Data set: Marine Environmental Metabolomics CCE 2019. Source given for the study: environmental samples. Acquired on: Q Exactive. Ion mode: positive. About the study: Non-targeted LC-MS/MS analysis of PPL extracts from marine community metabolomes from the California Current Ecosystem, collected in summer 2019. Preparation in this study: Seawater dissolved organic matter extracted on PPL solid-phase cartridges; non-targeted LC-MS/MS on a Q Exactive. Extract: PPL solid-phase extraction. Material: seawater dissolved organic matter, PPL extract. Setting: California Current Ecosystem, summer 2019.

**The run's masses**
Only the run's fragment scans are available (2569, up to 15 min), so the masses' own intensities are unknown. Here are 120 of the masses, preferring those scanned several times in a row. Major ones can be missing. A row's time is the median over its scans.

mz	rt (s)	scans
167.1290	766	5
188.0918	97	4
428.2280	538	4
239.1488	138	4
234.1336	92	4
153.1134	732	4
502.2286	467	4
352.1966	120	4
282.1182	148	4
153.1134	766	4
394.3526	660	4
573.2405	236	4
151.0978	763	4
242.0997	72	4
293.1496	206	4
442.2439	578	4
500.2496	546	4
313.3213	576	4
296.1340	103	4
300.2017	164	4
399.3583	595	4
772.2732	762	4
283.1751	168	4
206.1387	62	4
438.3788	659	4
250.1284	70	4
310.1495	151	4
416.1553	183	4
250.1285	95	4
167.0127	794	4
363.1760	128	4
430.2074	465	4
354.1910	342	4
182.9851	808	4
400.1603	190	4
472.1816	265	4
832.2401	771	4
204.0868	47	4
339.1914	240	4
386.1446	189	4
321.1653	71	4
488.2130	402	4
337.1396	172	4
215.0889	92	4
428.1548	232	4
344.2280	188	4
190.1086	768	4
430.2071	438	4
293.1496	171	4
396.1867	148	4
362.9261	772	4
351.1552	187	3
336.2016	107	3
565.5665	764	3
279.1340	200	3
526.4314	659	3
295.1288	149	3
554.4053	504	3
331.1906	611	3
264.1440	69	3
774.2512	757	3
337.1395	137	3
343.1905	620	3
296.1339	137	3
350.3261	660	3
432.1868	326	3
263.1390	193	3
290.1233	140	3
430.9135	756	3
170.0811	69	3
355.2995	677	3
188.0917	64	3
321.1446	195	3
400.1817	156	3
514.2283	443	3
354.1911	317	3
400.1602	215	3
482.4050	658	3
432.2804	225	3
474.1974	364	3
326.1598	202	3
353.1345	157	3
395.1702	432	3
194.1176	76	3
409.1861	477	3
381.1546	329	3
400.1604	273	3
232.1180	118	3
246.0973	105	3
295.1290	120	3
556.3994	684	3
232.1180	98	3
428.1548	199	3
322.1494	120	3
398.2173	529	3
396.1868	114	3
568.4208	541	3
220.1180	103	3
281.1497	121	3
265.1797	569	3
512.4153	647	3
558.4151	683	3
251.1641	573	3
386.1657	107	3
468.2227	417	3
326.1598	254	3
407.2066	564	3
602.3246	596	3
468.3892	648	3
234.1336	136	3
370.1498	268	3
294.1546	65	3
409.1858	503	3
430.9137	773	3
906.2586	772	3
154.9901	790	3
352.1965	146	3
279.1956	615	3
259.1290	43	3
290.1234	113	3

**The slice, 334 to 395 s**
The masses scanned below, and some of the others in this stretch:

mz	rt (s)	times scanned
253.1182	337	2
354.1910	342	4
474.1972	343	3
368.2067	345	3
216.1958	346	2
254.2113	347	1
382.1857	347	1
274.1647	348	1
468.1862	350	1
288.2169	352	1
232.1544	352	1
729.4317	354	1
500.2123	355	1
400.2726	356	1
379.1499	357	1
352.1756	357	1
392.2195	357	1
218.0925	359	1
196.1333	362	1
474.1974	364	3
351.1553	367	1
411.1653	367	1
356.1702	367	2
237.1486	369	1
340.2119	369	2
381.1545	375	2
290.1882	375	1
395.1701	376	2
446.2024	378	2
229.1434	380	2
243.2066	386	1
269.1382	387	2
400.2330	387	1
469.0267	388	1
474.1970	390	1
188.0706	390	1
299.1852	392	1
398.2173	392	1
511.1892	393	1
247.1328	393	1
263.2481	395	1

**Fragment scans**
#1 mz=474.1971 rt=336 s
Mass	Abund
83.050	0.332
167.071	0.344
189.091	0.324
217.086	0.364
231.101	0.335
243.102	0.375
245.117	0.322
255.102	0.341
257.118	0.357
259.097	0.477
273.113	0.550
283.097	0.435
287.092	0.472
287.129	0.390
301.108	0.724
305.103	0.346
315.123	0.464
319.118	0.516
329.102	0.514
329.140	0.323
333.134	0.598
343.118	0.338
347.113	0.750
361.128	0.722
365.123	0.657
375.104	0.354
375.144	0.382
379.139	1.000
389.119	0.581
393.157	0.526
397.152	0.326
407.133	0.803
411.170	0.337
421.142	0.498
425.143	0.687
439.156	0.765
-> Likely formula C21H28O11 ([M+NH4]+, ion C21H32NO11+). Estimated probability 0.91.
Assigned peaks: m/z 83.050 C5H7O+ | m/z 167.071 C9H11O3+ | m/z 189.091 C12H13O2+ | m/z 217.086 C13H13O3+ | m/z 243.102 C15H15O3+ | m/z 245.117 C15H17O3+ | m/z 255.102 C16H15O3+ | m/z 257.118 C16H17O3+ | m/z 259.097 C15H15O4+ | m/z 315.123 C18H19O5+ | m/z 329.102 C18H17O6+ | m/z 329.140 C19H21O5+ | m/z 333.134 C18H21O6+ | m/z 343.118 C19H19O6+ | m/z 347.113 C18H19O7+ | m/z 361.128 C19H21O7+ | m/z 365.123 C18H21O8+ | m/z 375.144 C20H23O7+ | m/z 379.139 C19H23O8+ | m/z 393.157 C20H25O8+ | m/z 397.152 C19H25O9+ (C2H7NO2 lost)

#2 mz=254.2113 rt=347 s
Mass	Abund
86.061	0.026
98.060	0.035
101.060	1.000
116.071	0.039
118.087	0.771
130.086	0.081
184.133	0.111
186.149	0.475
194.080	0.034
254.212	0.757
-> Ion formula C15H28NO2+; adduct and structure open. Estimated probability 1.00.
Assigned peaks: m/z 101.060 C5H9O2+ | m/z 118.087 C5H12NO2+ | m/z 130.086 C6H12NO2+ | m/z 184.133 C10H18NO2+ (C5H10 lost) | m/z 186.149 C10H20NO2+ (C5H8 lost) | m/z 254.212 precursor

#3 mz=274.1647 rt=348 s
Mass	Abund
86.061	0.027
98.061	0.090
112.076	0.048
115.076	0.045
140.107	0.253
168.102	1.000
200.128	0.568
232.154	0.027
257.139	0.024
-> Ion formula C13H24NO5+; adduct and structure open. Estimated probability 1.00.
Assigned peaks: m/z 98.061 C5H8NO+ | m/z 112.076 C6H10NO+ | m/z 115.076 C6H11O2+ | m/z 140.107 C8H14NO+ | m/z 168.102 C9H14NO2+ | m/z 200.128 C10H18NO3+ (C3H6O2 lost)

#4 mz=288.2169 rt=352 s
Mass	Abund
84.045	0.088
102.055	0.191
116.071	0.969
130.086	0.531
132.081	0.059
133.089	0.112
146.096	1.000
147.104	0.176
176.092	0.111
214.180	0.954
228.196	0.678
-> Ion formula C15H30NO4+; adduct and structure open. Estimated probability 1.00.
Assigned peaks: m/z 84.045 C4H6NO+ | m/z 102.055 C4H8NO2+ | m/z 116.071 C5H10NO2+ | m/z 130.086 C6H12NO2+ | m/z 132.081 C9H10N+ | m/z 146.096 C10H12N+ | m/z 147.104 C10H13N+• | m/z 176.092 C7H14NO4+ | m/z 214.180 C12H24NO2+ (C3H6O2 lost) | m/z 228.196 C13H26NO2+ (C2H4O2 lost)

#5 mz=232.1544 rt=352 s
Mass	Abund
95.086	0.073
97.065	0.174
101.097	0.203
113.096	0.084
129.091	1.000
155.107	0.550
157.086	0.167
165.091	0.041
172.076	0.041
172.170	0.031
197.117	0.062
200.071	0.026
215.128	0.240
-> Ion formula C11H22NO4+; adduct and structure open. Estimated probability 1.00.
Assigned peaks: m/z 95.086 C7H11+ | m/z 97.065 C6H9O+ | m/z 101.097 C6H13O+ | m/z 113.096 C7H13O+ | m/z 129.091 C7H13O2+ | m/z 155.107 C9H15O2+ (C2H7NO2 lost) | m/z 157.086 C8H13O3+ (C3H9NO lost) | m/z 165.091 C10H13O2+ | m/z 197.117 C11H17O3+ (H2O + NH3 lost) | m/z 215.128 C11H19O4+ (NH3 lost)

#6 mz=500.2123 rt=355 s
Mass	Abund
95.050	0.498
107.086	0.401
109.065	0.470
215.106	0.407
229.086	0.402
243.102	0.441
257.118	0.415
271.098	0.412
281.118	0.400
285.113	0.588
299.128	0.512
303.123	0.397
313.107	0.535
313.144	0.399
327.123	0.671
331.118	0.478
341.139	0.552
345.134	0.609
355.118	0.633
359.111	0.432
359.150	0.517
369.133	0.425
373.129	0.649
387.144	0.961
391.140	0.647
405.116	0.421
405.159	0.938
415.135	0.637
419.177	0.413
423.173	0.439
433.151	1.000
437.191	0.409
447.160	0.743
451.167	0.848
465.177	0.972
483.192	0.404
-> Ion formula C23H34NO11+; adduct and structure open. Estimated probability 1.00.
Assigned peaks: m/z 95.050 C6H7O+ | m/z 107.086 C8H11+ | m/z 109.065 C7H9O+ | m/z 229.086 C14H13O3+ | m/z 243.102 C15H15O3+ | m/z 257.118 C16H17O3+ | m/z 271.098 C16H15O4+ | m/z 303.123 C17H19O5+ | m/z 341.139 C20H21O5+ | m/z 355.118 C20H19O6+ | m/z 359.150 C20H23O6+ | m/z 373.129 C20H21O7+ | m/z 387.144 C21H23O7+ | m/z 391.140 C20H23O8+ | m/z 433.151 C22H25O9+ | m/z 437.191 C18H31NO11+• | m/z 465.177 C23H29O10+ (H2O + NH3 lost)

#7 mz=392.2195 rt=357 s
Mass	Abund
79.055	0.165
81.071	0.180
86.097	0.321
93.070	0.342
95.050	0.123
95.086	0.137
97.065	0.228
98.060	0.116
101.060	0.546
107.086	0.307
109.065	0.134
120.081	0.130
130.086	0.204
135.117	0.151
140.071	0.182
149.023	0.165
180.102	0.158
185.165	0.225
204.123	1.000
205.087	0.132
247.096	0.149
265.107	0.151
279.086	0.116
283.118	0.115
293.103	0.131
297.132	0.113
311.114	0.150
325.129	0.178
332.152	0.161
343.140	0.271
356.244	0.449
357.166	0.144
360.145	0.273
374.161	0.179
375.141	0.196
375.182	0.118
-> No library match. No confident formula. Neutral losses: HCl to 356.244. By mass alone: 135.117 C10H15+, 130.086 C6H12NO2+, 120.081 C8H10N+, 109.065 C7H9O+, 107.086 C8H11+, 101.060 C5H9O2+, 98.060 C5H8NO+, 97.065 C6H9O+, 95.086 C7H11+, 95.050 C6H7O+, 93.070 C7H9+, 86.097 C5H12N+, 81.071 C6H9+, 79.055 C6H7+.

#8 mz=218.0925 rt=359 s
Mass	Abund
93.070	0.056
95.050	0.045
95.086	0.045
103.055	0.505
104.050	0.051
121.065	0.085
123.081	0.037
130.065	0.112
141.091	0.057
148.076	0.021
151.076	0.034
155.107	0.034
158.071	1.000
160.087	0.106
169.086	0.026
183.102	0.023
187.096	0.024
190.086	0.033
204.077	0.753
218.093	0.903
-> Likely formula C11H11N3O2 ([M+H]+, ion C11H12N3O2+). Estimated probability 0.96. Class: Diazanaphthalenes.
Assigned peaks: m/z 93.070 C7H9+ | m/z 95.050 C6H7O+ | m/z 103.055 C8H7+ | m/z 104.050 C7H6N+ | m/z 121.065 C8H9O+ (C3H3N3O lost) | m/z 130.065 C9H8N+ (C2H4N2O2 lost) | m/z 158.071 C9H8N3+ (C2H4O2 lost) | m/z 160.087 C9H10N3+ (C2H2O2 lost) | m/z 204.077 C10H10N3O2+ (CH2 lost) | m/z 218.093 precursor
Structure candidates for C11H11N3O2 [M+H]+, most likely first: COC(=O)c1nnc2cc(C)c(C)cc2n1 (in silico) (14%) | none of these (86%)

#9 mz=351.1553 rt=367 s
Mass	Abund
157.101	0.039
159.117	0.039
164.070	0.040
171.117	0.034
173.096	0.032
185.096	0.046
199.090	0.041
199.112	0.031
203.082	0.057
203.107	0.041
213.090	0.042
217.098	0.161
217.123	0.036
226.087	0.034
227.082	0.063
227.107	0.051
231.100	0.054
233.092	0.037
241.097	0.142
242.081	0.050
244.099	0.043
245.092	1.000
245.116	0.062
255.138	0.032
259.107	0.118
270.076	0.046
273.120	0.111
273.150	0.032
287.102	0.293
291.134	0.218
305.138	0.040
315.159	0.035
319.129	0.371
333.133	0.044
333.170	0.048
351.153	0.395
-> Ion formula C17H23N2O6+; adduct and structure open. Estimated probability 0.98.
Assigned peaks: m/z 164.070 C9H10NO2+ | m/z 185.096 C13H13O+ | m/z 203.082 C11H11N2O2+ | m/z 203.107 C13H15O2+ | m/z 217.098 C12H13N2O2+ | m/z 227.107 C15H15O2+ | m/z 241.097 C14H13N2O2+ | m/z 242.081 C14H12NO3+ | m/z 245.092 C13H13N2O3+ | m/z 259.107 C11H17NO6+• | m/z 270.076 C15H12NO4+ | m/z 287.102 C15H15N2O4+ | m/z 291.134 C15H19N2O4+ (C2H4O2 lost) | m/z 319.129 C16H19N2O5+ (CH4O lost) | m/z 351.153 precursor

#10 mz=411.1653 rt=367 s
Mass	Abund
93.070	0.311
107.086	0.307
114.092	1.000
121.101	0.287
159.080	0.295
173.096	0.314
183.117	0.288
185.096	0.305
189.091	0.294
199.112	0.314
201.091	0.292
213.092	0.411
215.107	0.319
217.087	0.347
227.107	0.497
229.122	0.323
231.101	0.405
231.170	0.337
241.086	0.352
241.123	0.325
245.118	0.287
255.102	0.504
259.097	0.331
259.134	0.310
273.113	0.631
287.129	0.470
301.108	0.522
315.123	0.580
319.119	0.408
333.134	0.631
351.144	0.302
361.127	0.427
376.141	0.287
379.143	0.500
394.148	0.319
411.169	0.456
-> Likely formula C20H26O9 ([M+H]+, ion C20H27O9+). Estimated probability 0.83.
Assigned peaks: m/z 93.070 C7H9+ | m/z 107.086 C8H11+ | m/z 121.101 C9H13+ | m/z 159.080 C11H11O+ | m/z 173.096 C12H13O+ | m/z 183.117 C14H15+ | m/z 185.096 C13H13O+ | m/z 189.091 C12H13O2+ | m/z 199.112 C14H15O+ | m/z 201.091 C13H13O2+ | m/z 213.092 C14H13O2+ | m/z 215.107 C14H15O2+ | m/z 217.087 C13H13O3+ | m/z 227.107 C15H15O2+ | m/z 241.123 C16H17O2+ | m/z 245.118 C15H17O3+ | m/z 259.097 C15H15O4+ | m/z 259.134 C16H19O3+ | m/z 273.113 C16H17O4+ | m/z 287.129 C17H19O4+ | m/z 301.108 C17H17O5+ | m/z 315.123 C18H19O5+ | m/z 319.119 C17H19O6+ (C3H8O3 lost) | m/z 333.134 C18H21O6+ (C2H6O3 lost) | m/z 351.144 C18H23O7+ (C2H4O2 lost) | m/z 411.169 precursor

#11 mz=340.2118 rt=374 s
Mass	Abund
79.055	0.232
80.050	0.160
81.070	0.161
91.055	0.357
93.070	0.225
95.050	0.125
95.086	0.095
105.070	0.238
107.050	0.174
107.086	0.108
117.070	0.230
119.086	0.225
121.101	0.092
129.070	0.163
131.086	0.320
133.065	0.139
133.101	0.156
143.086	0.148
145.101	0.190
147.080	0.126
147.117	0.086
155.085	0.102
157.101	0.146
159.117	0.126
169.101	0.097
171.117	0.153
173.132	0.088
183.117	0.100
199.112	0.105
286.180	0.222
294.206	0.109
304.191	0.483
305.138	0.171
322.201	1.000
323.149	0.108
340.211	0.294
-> Ion formula C18H30NO5+; adduct and structure open. Estimated probability 1.00.
Assigned peaks: m/z 79.055 C6H7+ | m/z 80.050 C5H6N+ | m/z 81.070 C6H9+ | m/z 91.055 C7H7+ | m/z 93.070 C7H9+ | m/z 95.050 C6H7O+ | m/z 95.086 C7H11+ | m/z 105.070 C8H9+ | m/z 107.050 C7H7O+ | m/z 107.086 C8H11+ | m/z 117.070 C9H9+ | m/z 119.086 C9H11+ | m/z 121.101 C9H13+ | m/z 129.070 C10H9+ | m/z 131.086 C10H11+ | m/z 133.065 C9H9O+ | m/z 133.101 C10H13+ | m/z 143.086 C11H11+ | m/z 145.101 C11H13+ | m/z 147.080 C10H11O+ | m/z 147.117 C11H15+ | m/z 155.085 C12H11+ | m/z 157.101 C12H13+ | m/z 159.117 C12H15+ | m/z 169.101 C13H13+ | m/z 171.117 C13H15+ | m/z 173.132 C13H17+ | m/z 183.117 C14H15+ | m/z 286.180 C18H24NO2+ (3 H2O lost) | m/z 304.191 C18H26NO3+ (2 H2O lost) | m/z 322.201 C18H28NO4+ (H2O lost) | m/z 340.211 precursor

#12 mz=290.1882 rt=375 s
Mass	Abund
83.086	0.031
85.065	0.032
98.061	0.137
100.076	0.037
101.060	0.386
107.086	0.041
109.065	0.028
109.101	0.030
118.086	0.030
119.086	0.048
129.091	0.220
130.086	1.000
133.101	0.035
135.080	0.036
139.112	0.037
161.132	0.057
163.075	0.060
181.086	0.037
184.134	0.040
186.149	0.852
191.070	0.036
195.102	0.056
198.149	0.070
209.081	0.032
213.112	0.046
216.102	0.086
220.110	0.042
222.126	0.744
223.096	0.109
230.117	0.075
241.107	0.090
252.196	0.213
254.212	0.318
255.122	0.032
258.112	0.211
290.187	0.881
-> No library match. Tentative formulas, best first: C14H29NO3P+ 0.37. Neutral losses: HCl to 254.212, C5H8 to 222.126. By mass alone: 161.132 C12H17+, 101.060 C5H9O2+, 98.061 C5H8NO+.

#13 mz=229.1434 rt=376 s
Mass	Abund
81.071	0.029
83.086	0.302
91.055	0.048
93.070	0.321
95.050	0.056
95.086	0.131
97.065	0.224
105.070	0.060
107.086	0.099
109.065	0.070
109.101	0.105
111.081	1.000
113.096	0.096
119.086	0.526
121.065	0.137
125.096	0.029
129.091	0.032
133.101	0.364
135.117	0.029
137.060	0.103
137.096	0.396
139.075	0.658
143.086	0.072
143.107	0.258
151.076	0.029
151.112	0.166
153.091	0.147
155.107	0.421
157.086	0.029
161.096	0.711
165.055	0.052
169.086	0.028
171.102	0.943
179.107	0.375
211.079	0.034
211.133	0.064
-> Likely formula C12H20O4 ([M+H]+, ion C12H21O4+). Estimated probability 0.90.
Assigned peaks: m/z 83.086 C6H11+ | m/z 91.055 C7H7+ | m/z 93.070 C7H9+ | m/z 95.050 C6H7O+ | m/z 95.086 C7H11+ | m/z 97.065 C6H9O+ | m/z 105.070 C8H9+ | m/z 107.086 C8H11+ | m/z 109.065 C7H9O+ | m/z 109.101 C8H13+ | m/z 111.081 C7H11O+ | m/z 113.096 C7H13O+ | m/z 119.086 C9H11+ | m/z 121.065 C8H9O+ | m/z 133.101 C10H13+ | m/z 137.096 C9H13O+ (C3H8O3 lost) | m/z 139.075 C8H11O2+ (C4H10O2 lost) | m/z 143.086 C11H11+ | m/z 143.107 C8H15O2+ (C4H6O2 lost) | m/z 151.112 C10H15O+ (C2H6O3 lost) | m/z 153.091 C9H13O2+ (C3H8O2 lost) | m/z 155.107 C9H15O2+ (C3H6O2 lost) | m/z 161.096 C11H13O+ | m/z 171.102 C9H15O3+ (C3H6O lost) | m/z 179.107 C11H15O2+

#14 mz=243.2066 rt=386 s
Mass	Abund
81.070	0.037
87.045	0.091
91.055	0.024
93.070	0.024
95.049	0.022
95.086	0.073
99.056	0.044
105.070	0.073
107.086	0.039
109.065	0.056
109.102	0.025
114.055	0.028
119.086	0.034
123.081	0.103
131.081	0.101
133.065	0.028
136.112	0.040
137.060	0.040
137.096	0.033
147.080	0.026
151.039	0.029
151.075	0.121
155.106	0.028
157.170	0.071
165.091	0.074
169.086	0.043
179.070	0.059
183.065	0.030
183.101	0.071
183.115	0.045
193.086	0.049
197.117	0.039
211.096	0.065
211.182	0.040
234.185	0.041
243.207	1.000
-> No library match. No confident formula. Neutral losses: CH4O to 211.182. By mass alone: 157.170 C9H21N2+, 131.081 C5H11N2O2+, 114.055 C5H8NO2+, 109.102 C8H13+, 99.056 C4H7N2O+, 95.086 C7H11+, 87.045 C4H7O2+, 81.070 C6H9+.

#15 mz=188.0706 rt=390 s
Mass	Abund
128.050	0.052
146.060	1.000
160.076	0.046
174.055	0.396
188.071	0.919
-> Ion formula C11H10NO2+; adduct and structure open. Estimated probability 1.00.
Assigned peaks: m/z 128.050 C9H6N+ (C2H4O2 lost) | m/z 146.060 C9H8NO+ (C2H2O lost) | m/z 160.076 C10H10NO+ (CO lost) | m/z 174.055 C10H8NO2+ (CH2 lost) | m/z 188.071 precursor

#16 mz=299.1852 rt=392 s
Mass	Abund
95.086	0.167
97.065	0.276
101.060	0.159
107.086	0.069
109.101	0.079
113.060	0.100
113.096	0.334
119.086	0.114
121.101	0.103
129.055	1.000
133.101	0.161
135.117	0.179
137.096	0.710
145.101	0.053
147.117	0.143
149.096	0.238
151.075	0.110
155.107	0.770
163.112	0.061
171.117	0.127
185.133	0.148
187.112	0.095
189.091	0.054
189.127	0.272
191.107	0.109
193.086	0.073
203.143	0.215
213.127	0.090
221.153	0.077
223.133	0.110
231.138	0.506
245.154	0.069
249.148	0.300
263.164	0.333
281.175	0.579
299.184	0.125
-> Ion formula C16H27O5+; adduct and structure open. Estimated probability 1.00.
Assigned peaks: m/z 95.086 C7H11+ | m/z 97.065 C6H9O+ | m/z 101.060 C5H9O2+ | m/z 107.086 C8H11+ | m/z 109.101 C8H13+ | m/z 113.060 C6H9O2+ | m/z 113.096 C7H13O+ | m/z 119.086 C9H11+ | m/z 121.101 C9H13+ | m/z 129.055 C6H9O3+ | m/z 133.101 C10H13+ | m/z 135.117 C10H15+ | m/z 137.096 C9H13O+ | m/z 145.101 C11H13+ | m/z 147.117 C11H15+ | m/z 149.096 C10H13O+ | m/z 151.075 C9H11O2+ | m/z 155.107 C9H15O2+ | m/z 163.112 C11H15O+ | m/z 171.117 C13H15+ | m/z 185.133 C14H17+ | m/z 187.112 C13H15O+ | m/z 189.127 C13H17O+ | m/z 203.143 C14H19O+ | m/z 213.127 C15H17O+ | m/z 223.133 C13H19O3+ (C3H8O2 lost) | m/z 231.138 C15H19O2+ | m/z 245.154 C16H21O2+ (3 H2O lost) | m/z 249.148 C15H21O3+ | m/z 263.164 C16H23O3+ (2 H2O lost) | m/z 281.175 C16H25O4+ (H2O lost) | m/z 299.184 precursor

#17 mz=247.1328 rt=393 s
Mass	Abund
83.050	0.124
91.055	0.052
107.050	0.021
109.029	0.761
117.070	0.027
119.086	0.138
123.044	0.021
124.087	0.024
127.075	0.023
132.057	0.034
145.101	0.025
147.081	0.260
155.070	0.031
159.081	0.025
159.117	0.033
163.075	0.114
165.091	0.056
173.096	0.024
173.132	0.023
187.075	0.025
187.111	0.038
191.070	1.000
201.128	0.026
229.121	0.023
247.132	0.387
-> Ion formula C15H19O3+; adduct and structure open. Estimated probability 1.00.
Assigned peaks: m/z 83.050 C5H7O+ | m/z 91.055 C7H7+ | m/z 109.029 C6H5O2+ | m/z 119.086 C9H11+ | m/z 147.081 C10H11O+ | m/z 163.075 C10H11O2+ (C5H8O lost) | m/z 165.091 C10H13O2+ (C5H6O lost) | m/z 191.070 C11H11O3+ (C4H8 lost) | m/z 247.132 precursor

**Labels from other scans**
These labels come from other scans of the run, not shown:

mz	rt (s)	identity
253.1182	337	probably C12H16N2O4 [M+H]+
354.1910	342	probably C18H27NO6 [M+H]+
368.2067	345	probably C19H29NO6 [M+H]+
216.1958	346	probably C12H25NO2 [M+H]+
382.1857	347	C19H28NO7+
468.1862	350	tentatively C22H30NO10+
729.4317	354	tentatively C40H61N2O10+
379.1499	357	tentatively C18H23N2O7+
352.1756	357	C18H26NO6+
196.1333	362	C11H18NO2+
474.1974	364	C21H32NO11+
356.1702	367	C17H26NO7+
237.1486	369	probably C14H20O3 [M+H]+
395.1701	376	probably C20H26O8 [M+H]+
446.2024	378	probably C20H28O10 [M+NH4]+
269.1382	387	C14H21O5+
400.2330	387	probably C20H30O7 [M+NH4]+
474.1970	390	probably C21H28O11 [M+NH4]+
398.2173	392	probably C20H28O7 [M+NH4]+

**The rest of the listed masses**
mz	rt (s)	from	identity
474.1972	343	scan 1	probably C21H28O11 [M+NH4]+
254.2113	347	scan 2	C15H28NO2+
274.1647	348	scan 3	C13H24NO5+
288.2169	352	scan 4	C15H30NO4+
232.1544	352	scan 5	C11H22NO4+
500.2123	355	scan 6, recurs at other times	C23H34NO11+ (perhaps background, or a peak's tail)
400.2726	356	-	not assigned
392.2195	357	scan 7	not assigned
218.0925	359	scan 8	probably C11H11N3O2 [M+H]+
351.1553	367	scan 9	C17H23N2O6+
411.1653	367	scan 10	probably C20H26O9 [M+H]+
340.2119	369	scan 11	C18H30NO5+
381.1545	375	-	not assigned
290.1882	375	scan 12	not assigned
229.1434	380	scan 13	probably C12H20O4 [M+H]+
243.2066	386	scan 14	not assigned
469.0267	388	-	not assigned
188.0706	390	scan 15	C11H10NO2+
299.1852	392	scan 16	C16H27O5+
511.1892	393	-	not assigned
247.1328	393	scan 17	C15H19O3+
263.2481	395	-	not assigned